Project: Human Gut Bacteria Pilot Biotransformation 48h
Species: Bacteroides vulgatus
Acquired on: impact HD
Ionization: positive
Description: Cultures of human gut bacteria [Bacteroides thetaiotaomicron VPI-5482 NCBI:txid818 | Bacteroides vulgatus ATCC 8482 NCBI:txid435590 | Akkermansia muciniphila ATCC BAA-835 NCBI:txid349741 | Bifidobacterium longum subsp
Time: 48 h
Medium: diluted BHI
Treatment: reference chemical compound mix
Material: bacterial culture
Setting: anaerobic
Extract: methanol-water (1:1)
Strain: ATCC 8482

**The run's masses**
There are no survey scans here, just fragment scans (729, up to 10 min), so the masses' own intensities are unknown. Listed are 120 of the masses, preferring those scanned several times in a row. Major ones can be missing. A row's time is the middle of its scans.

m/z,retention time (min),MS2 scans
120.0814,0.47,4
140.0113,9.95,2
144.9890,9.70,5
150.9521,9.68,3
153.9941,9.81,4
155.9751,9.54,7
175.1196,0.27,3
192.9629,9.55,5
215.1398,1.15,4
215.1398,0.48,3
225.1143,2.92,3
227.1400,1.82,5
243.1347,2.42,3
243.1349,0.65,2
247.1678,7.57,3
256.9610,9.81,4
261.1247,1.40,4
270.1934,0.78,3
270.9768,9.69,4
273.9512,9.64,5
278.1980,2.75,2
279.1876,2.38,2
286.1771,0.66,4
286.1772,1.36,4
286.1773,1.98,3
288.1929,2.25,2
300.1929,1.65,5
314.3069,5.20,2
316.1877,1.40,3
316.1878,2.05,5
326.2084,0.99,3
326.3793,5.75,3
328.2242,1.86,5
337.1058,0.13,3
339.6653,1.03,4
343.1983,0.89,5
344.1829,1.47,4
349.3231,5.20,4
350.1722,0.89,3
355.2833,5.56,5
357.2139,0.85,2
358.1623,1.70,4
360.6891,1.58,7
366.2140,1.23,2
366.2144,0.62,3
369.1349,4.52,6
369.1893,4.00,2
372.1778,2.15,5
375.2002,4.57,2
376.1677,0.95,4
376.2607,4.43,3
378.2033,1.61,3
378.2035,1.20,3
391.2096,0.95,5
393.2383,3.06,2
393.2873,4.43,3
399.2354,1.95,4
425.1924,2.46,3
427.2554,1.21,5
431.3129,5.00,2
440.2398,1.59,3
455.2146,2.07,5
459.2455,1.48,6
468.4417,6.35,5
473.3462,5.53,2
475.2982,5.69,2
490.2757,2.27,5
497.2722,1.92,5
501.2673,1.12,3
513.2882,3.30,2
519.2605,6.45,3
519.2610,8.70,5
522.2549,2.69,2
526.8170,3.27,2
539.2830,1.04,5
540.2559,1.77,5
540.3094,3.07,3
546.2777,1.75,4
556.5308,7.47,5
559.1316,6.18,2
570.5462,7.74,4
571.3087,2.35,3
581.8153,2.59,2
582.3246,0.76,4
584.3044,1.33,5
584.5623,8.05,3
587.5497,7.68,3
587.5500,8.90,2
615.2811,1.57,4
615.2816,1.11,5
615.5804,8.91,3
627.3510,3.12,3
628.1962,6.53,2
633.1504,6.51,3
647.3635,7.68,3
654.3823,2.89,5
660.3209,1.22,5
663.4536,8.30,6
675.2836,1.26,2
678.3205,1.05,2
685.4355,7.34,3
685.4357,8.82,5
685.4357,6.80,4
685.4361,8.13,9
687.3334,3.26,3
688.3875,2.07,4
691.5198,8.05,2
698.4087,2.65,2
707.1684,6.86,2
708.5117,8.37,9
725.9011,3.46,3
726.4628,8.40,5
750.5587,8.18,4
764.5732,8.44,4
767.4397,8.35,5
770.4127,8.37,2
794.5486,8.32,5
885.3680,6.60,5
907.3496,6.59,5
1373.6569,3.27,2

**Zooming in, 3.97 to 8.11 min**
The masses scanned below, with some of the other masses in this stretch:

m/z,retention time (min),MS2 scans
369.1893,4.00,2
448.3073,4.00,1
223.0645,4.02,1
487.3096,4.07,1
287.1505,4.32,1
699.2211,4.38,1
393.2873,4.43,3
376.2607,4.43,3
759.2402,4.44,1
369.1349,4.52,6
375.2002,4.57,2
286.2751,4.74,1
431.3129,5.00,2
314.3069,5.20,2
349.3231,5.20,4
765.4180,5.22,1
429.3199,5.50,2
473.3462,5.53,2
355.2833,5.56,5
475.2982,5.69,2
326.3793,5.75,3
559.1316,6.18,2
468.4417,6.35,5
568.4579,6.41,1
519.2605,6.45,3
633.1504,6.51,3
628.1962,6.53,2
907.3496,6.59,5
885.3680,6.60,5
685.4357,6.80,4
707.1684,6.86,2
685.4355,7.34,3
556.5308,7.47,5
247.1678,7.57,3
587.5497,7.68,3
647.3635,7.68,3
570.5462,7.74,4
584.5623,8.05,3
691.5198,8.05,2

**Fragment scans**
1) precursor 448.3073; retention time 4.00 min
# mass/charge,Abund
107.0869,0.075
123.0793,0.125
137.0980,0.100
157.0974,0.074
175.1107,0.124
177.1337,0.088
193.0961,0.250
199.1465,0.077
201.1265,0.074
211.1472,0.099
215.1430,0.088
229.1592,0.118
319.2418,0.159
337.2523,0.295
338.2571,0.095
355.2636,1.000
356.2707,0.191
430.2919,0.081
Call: Ion formula C26H42NO5+; adduct and structure open. A better scan would help confirm this.

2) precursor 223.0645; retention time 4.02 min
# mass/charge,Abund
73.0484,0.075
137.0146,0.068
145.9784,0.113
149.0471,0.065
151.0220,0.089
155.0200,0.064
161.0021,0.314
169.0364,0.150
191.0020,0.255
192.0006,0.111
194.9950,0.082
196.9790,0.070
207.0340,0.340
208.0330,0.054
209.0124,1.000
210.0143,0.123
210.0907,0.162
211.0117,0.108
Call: Probably not a sample metabolite as such: iron adduct ion, FeC8H18NONa+. A better scan would help confirm this.

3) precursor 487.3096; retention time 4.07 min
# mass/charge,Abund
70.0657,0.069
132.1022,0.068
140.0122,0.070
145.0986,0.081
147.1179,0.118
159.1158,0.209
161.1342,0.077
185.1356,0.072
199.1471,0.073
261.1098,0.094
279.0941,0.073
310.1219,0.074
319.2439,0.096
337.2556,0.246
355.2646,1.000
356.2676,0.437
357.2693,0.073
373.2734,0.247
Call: Fragments with one fitting formula: 147.1179 C11H15+, 70.0657 C4H8N+.

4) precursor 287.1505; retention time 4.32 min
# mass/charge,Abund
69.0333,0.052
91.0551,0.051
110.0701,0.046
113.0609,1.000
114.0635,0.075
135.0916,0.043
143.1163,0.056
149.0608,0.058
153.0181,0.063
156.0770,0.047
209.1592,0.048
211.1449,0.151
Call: Tentative formulas, best first: C14H23O6+ 0.54; C15H19N4O2+ 0.17. Top candidate: [M+H]+ of C14H22O6. If C14H23O6+: fragments: 149.0608 C9H9O2+, 113.0609 C6H9O2+, 91.0551 C7H7+, 69.0333 C4H5O+.

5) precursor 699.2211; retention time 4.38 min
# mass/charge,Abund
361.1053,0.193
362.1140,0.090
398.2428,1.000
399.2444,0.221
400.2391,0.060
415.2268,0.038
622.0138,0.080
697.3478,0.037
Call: Ion formula C40H36NaO10+; adduct and structure open. Another ion of the same compound would help confirm this. Some main peaks are unassigned, so the spectrum may be mixed.

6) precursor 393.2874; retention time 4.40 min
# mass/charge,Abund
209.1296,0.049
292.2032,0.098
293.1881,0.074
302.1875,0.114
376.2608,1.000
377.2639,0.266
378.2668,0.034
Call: [M+NH4]+ of C21H33N3O3; best candidate, uncertain: CC(C)(C)C(=O)Nc1cc(NC(=O)C(C)(C)C)cc(NC(=O)C(C)(C)C)c1.
Ranked candidates for C21H33N3O3 [M+NH4]+: CC(C)(C)C(=O)Nc1cc(NC(=O)C(C)(C)C)cc(NC(=O)C(C)(C)C)c1: 67%; N-[3,5-bis(2-methylbutanoylamino)phenyl]-2-methylbutanamide, CCC(C)C(=O)Nc1cc(NC(=O)C(C)CC)cc(NC(=O)C(C)CC)c1: 5%; other: 28%
Peak formulas, by exact mass: 376.2608 C21H34N3O3+ loss of NH3; 293.1881 C16H25N2O3+; 292.2032 C16H26N3O2+; 209.1296 C11H17N2O2+

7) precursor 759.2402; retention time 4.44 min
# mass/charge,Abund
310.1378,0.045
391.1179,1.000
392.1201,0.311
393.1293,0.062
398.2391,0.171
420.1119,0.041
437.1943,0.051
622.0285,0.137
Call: [2M+Na]+ of C21H20O6; best candidate, uncertain: curcumin, COc1cc(C=CC(=O)CC(=O)C=Cc2ccc(O)c(OC)c2)ccc1O. Another ion of the same compound would help confirm this.
Peak formulas, by exact mass: 393.1293 C30H17O+; 391.1179 C21H20NaO6+

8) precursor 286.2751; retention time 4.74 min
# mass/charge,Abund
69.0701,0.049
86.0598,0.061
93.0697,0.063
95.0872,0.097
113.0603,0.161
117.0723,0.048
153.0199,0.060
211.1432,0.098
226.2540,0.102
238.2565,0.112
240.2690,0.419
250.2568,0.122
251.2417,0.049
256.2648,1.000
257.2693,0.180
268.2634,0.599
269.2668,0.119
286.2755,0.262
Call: Mass differences fit CH2O to 256.2648, CH2O2 to 240.2690, C2H4O2 to 226.2540.

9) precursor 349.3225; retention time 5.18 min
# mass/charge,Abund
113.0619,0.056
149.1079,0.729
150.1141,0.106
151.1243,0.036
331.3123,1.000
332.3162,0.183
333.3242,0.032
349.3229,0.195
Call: Likely formula C22H40N2O ([M+H]+, ion C22H41N2O+).
Peak formulas, by exact mass: 349.3229 precursor; 331.3123 C22H39N2+ loss of H2O; 149.1079 C9H13N2+

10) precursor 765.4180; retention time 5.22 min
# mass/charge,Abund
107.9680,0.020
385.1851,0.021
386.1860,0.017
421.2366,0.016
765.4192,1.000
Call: Best ion formula, uncertain: C38H58N6NaO9+.
Ranked candidates for C38H58N6O9 [M+Na]+: CCN1CC(C(O)C(CC2CCCCC2)NC(=O)C(Cc2cnc[nH]2)NC(=O)C(CC(=O)N(C)CCOCOCCOC)Cc2ccccc2)OC1=O: 11%; other: 89%

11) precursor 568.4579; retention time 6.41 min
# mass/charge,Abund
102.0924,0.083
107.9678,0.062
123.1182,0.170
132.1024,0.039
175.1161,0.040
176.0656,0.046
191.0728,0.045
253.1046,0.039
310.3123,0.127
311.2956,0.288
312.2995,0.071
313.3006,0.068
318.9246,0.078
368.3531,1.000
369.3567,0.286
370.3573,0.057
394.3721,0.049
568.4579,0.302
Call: Likely formula C33H61NO6 ([M+H]+, ion C33H62NO6+).
Ranked candidates for C33H61NO6 [M+H]+: CCCCCCCCCCCCCCCCCC(=O)OCCN1C(C)(C)CC(OC(=O)CCC(=O)O)CC1(C)C (in silico): 21%; other: 79%
Peak formulas, by exact mass: 568.4579 precursor; 394.3721 C25H48NO2+; 368.3531 C23H46NO2+; 311.2956 C20H39O2+; 310.3123 C20H40NO+; 123.1182 C9H15+; 102.0924 C5H12NO+

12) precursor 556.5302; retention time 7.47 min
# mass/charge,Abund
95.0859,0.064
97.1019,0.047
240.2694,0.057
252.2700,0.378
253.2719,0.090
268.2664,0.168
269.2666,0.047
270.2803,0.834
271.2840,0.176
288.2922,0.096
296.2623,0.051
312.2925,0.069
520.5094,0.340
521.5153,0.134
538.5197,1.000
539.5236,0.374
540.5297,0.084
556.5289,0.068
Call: Ion formula C34H70NO4+; adduct and structure open.

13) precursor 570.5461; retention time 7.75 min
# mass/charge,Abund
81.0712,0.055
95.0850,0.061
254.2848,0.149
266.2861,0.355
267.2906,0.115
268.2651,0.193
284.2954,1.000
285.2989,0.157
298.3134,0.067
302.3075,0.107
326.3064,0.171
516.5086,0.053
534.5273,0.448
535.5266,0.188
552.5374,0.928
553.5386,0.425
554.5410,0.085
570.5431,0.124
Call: Tentatively the lipid Cer 35:0;O3 (C35H71NO4, [M+H]+).
Peak formulas, by exact mass: 570.5431 precursor; 552.5374 C35H70NO3+ loss of H2O; 534.5273 C35H68NO2+ loss of 2 H2O; 326.3064 C20H40NO2+; 302.3075 C18H40NO2+; 298.3134 C19H40NO+; 284.2954 C18H38NO+; 268.2651 C17H34NO+; 266.2861 C18H36N+; 254.2848 C17H36N+; 81.0712 C6H9+

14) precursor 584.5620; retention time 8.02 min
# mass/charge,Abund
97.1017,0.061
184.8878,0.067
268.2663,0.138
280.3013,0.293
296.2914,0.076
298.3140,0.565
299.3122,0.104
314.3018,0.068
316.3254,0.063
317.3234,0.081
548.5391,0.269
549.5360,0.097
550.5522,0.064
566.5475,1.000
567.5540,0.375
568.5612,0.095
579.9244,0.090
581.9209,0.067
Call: Best ion formula, uncertain: C36H74NO4+. A better scan would help confirm this.

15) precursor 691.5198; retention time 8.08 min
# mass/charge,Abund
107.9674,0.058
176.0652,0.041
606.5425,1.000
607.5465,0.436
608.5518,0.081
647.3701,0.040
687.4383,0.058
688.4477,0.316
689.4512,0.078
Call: Likely inorganic or metal-containing ion.

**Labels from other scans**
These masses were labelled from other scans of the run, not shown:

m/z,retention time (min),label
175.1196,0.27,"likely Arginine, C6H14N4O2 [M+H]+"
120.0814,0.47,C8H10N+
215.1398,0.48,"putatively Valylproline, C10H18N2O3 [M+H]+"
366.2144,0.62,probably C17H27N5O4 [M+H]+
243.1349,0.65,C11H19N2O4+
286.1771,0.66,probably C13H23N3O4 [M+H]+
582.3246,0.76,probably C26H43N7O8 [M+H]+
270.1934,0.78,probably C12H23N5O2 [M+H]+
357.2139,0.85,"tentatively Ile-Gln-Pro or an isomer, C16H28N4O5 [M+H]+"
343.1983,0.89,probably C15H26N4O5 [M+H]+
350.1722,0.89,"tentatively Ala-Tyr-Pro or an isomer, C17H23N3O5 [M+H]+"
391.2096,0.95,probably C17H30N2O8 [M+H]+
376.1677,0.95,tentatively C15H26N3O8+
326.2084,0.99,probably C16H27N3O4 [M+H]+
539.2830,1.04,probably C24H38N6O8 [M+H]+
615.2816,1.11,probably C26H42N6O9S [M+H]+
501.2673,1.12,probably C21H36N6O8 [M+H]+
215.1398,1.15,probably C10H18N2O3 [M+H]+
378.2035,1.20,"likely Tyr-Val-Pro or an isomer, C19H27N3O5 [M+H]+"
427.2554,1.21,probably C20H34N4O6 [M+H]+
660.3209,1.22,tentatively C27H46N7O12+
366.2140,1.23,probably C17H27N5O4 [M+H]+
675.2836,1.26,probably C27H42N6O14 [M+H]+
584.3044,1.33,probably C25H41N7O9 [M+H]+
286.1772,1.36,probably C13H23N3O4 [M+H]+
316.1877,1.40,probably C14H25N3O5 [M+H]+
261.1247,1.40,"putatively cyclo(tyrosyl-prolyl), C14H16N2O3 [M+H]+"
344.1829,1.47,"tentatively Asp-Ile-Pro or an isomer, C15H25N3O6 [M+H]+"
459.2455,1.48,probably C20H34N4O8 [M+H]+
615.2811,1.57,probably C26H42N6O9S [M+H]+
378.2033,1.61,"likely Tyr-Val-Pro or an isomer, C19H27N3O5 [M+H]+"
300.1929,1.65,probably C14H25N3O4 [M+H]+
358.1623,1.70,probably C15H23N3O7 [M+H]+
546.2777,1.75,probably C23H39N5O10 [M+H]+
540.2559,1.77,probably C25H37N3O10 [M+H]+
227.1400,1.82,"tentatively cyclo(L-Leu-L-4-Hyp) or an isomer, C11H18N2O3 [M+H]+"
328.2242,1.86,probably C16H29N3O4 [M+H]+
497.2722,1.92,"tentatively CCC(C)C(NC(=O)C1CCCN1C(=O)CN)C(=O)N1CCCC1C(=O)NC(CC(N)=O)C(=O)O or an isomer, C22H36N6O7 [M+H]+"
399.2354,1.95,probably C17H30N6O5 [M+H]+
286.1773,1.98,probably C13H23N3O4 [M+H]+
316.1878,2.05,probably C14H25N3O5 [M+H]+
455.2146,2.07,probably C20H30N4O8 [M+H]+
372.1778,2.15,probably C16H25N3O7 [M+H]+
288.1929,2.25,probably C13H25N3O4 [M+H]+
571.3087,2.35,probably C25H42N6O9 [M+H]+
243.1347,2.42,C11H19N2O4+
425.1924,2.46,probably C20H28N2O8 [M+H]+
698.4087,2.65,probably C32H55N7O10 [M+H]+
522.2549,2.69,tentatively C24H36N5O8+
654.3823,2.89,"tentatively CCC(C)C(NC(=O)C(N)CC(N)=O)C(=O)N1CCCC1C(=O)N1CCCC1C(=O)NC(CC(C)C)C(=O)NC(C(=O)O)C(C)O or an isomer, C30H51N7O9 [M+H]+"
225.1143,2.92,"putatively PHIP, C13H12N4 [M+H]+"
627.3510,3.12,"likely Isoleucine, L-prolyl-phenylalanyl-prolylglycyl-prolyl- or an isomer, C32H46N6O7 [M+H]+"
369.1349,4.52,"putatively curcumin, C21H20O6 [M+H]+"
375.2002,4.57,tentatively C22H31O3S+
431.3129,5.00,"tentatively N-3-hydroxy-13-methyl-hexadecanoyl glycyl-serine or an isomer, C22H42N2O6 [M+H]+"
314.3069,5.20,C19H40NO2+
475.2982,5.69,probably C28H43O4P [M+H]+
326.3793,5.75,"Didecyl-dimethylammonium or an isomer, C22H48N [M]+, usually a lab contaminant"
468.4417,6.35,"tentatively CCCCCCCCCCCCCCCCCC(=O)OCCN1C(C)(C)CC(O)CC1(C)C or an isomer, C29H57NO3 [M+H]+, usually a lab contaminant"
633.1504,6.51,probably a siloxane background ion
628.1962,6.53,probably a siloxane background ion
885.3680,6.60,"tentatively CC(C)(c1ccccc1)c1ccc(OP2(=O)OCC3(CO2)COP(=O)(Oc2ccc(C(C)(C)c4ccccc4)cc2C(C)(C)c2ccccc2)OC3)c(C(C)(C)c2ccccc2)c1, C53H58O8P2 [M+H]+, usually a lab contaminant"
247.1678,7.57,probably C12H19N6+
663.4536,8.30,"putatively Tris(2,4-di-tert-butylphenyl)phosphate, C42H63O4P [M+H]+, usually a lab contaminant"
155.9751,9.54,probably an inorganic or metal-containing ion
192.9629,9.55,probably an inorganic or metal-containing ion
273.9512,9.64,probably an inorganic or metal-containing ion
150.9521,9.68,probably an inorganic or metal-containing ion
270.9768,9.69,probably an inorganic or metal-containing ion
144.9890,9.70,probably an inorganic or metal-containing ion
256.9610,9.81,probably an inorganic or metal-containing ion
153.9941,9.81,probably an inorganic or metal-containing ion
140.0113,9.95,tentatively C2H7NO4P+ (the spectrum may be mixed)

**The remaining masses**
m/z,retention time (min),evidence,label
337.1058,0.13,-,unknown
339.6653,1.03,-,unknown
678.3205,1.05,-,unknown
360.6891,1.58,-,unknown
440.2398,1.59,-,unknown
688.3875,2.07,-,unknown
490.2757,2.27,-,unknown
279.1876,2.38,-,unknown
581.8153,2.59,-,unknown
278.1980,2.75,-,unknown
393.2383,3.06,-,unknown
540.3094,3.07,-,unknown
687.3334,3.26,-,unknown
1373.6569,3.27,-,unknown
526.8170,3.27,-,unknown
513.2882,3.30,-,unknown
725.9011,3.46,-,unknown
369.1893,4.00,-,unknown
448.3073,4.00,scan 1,probably C26H42NO5+
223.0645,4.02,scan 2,probably an iron adduct ion
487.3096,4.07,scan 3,unknown
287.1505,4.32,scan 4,unknown
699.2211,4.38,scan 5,probably C40H36NaO10+ (the spectrum may be mixed)
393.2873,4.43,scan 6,"tentatively CC(C)(C)C(=O)Nc1cc(NC(=O)C(C)(C)C)cc(NC(=O)C(C)(C)C)c1, C21H33N3O3 [M+NH4]+, usually a lab contaminant"
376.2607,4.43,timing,"probably [M+H]+ of the molecule that gives 393.2873 (C21H33N3O3), usually a lab contaminant"
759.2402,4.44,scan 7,"tentatively curcumin, C21H20O6 [2M+Na]+"
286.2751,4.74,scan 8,unknown
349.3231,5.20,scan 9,probably C22H40N2O [M+H]+
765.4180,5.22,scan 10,tentatively C38H58N6NaO9+
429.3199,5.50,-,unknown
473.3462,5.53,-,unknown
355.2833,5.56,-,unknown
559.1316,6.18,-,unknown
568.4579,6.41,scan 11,probably C33H61NO6 [M+H]+
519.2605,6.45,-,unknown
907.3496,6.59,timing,"probably [M+Na]+ of the molecule that gives 885.3680 (C53H58O8P2), usually a lab contaminant"
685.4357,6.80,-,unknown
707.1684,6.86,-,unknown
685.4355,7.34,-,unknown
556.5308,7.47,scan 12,probably C34H70NO4+
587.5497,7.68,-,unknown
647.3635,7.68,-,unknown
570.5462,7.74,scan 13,"tentatively Cer 35:0;O3, C35H71NO4 [M+H]+"
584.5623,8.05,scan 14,tentatively C36H74NO4+
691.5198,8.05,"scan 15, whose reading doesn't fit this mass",unknown
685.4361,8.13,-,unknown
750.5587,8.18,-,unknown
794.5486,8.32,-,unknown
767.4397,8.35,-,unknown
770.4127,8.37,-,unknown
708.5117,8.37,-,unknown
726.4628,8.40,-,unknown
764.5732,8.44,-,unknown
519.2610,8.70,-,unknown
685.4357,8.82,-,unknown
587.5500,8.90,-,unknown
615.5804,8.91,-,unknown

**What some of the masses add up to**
- At 4.43 min, 2 masses probably come from one molecule, tentatively CC(C)(C)C(=O)Nc1cc(NC(=O)C(C)(C)C)cc(NC(=O)C(C)(C)C)c1 (C21H33N3O3), usually a lab contaminant: 393.2873 [M+NH4]+ and 376.2607 [M+H]+.
- At 6.60 min, 2 masses probably come from one molecule, tentatively CC(C)(c1ccccc1)c1ccc(OP2(=O)OCC3(CO2)COP(=O)(Oc2ccc(C(C)(C)c4ccccc4)cc2C(C)(C)c2ccccc2)OC3)c(C(C)(C)c2ccccc2)c1 (C53H58O8P2), usually a lab contaminant: 885.3680 [M+H]+ and 907.3496 [M+Na]+.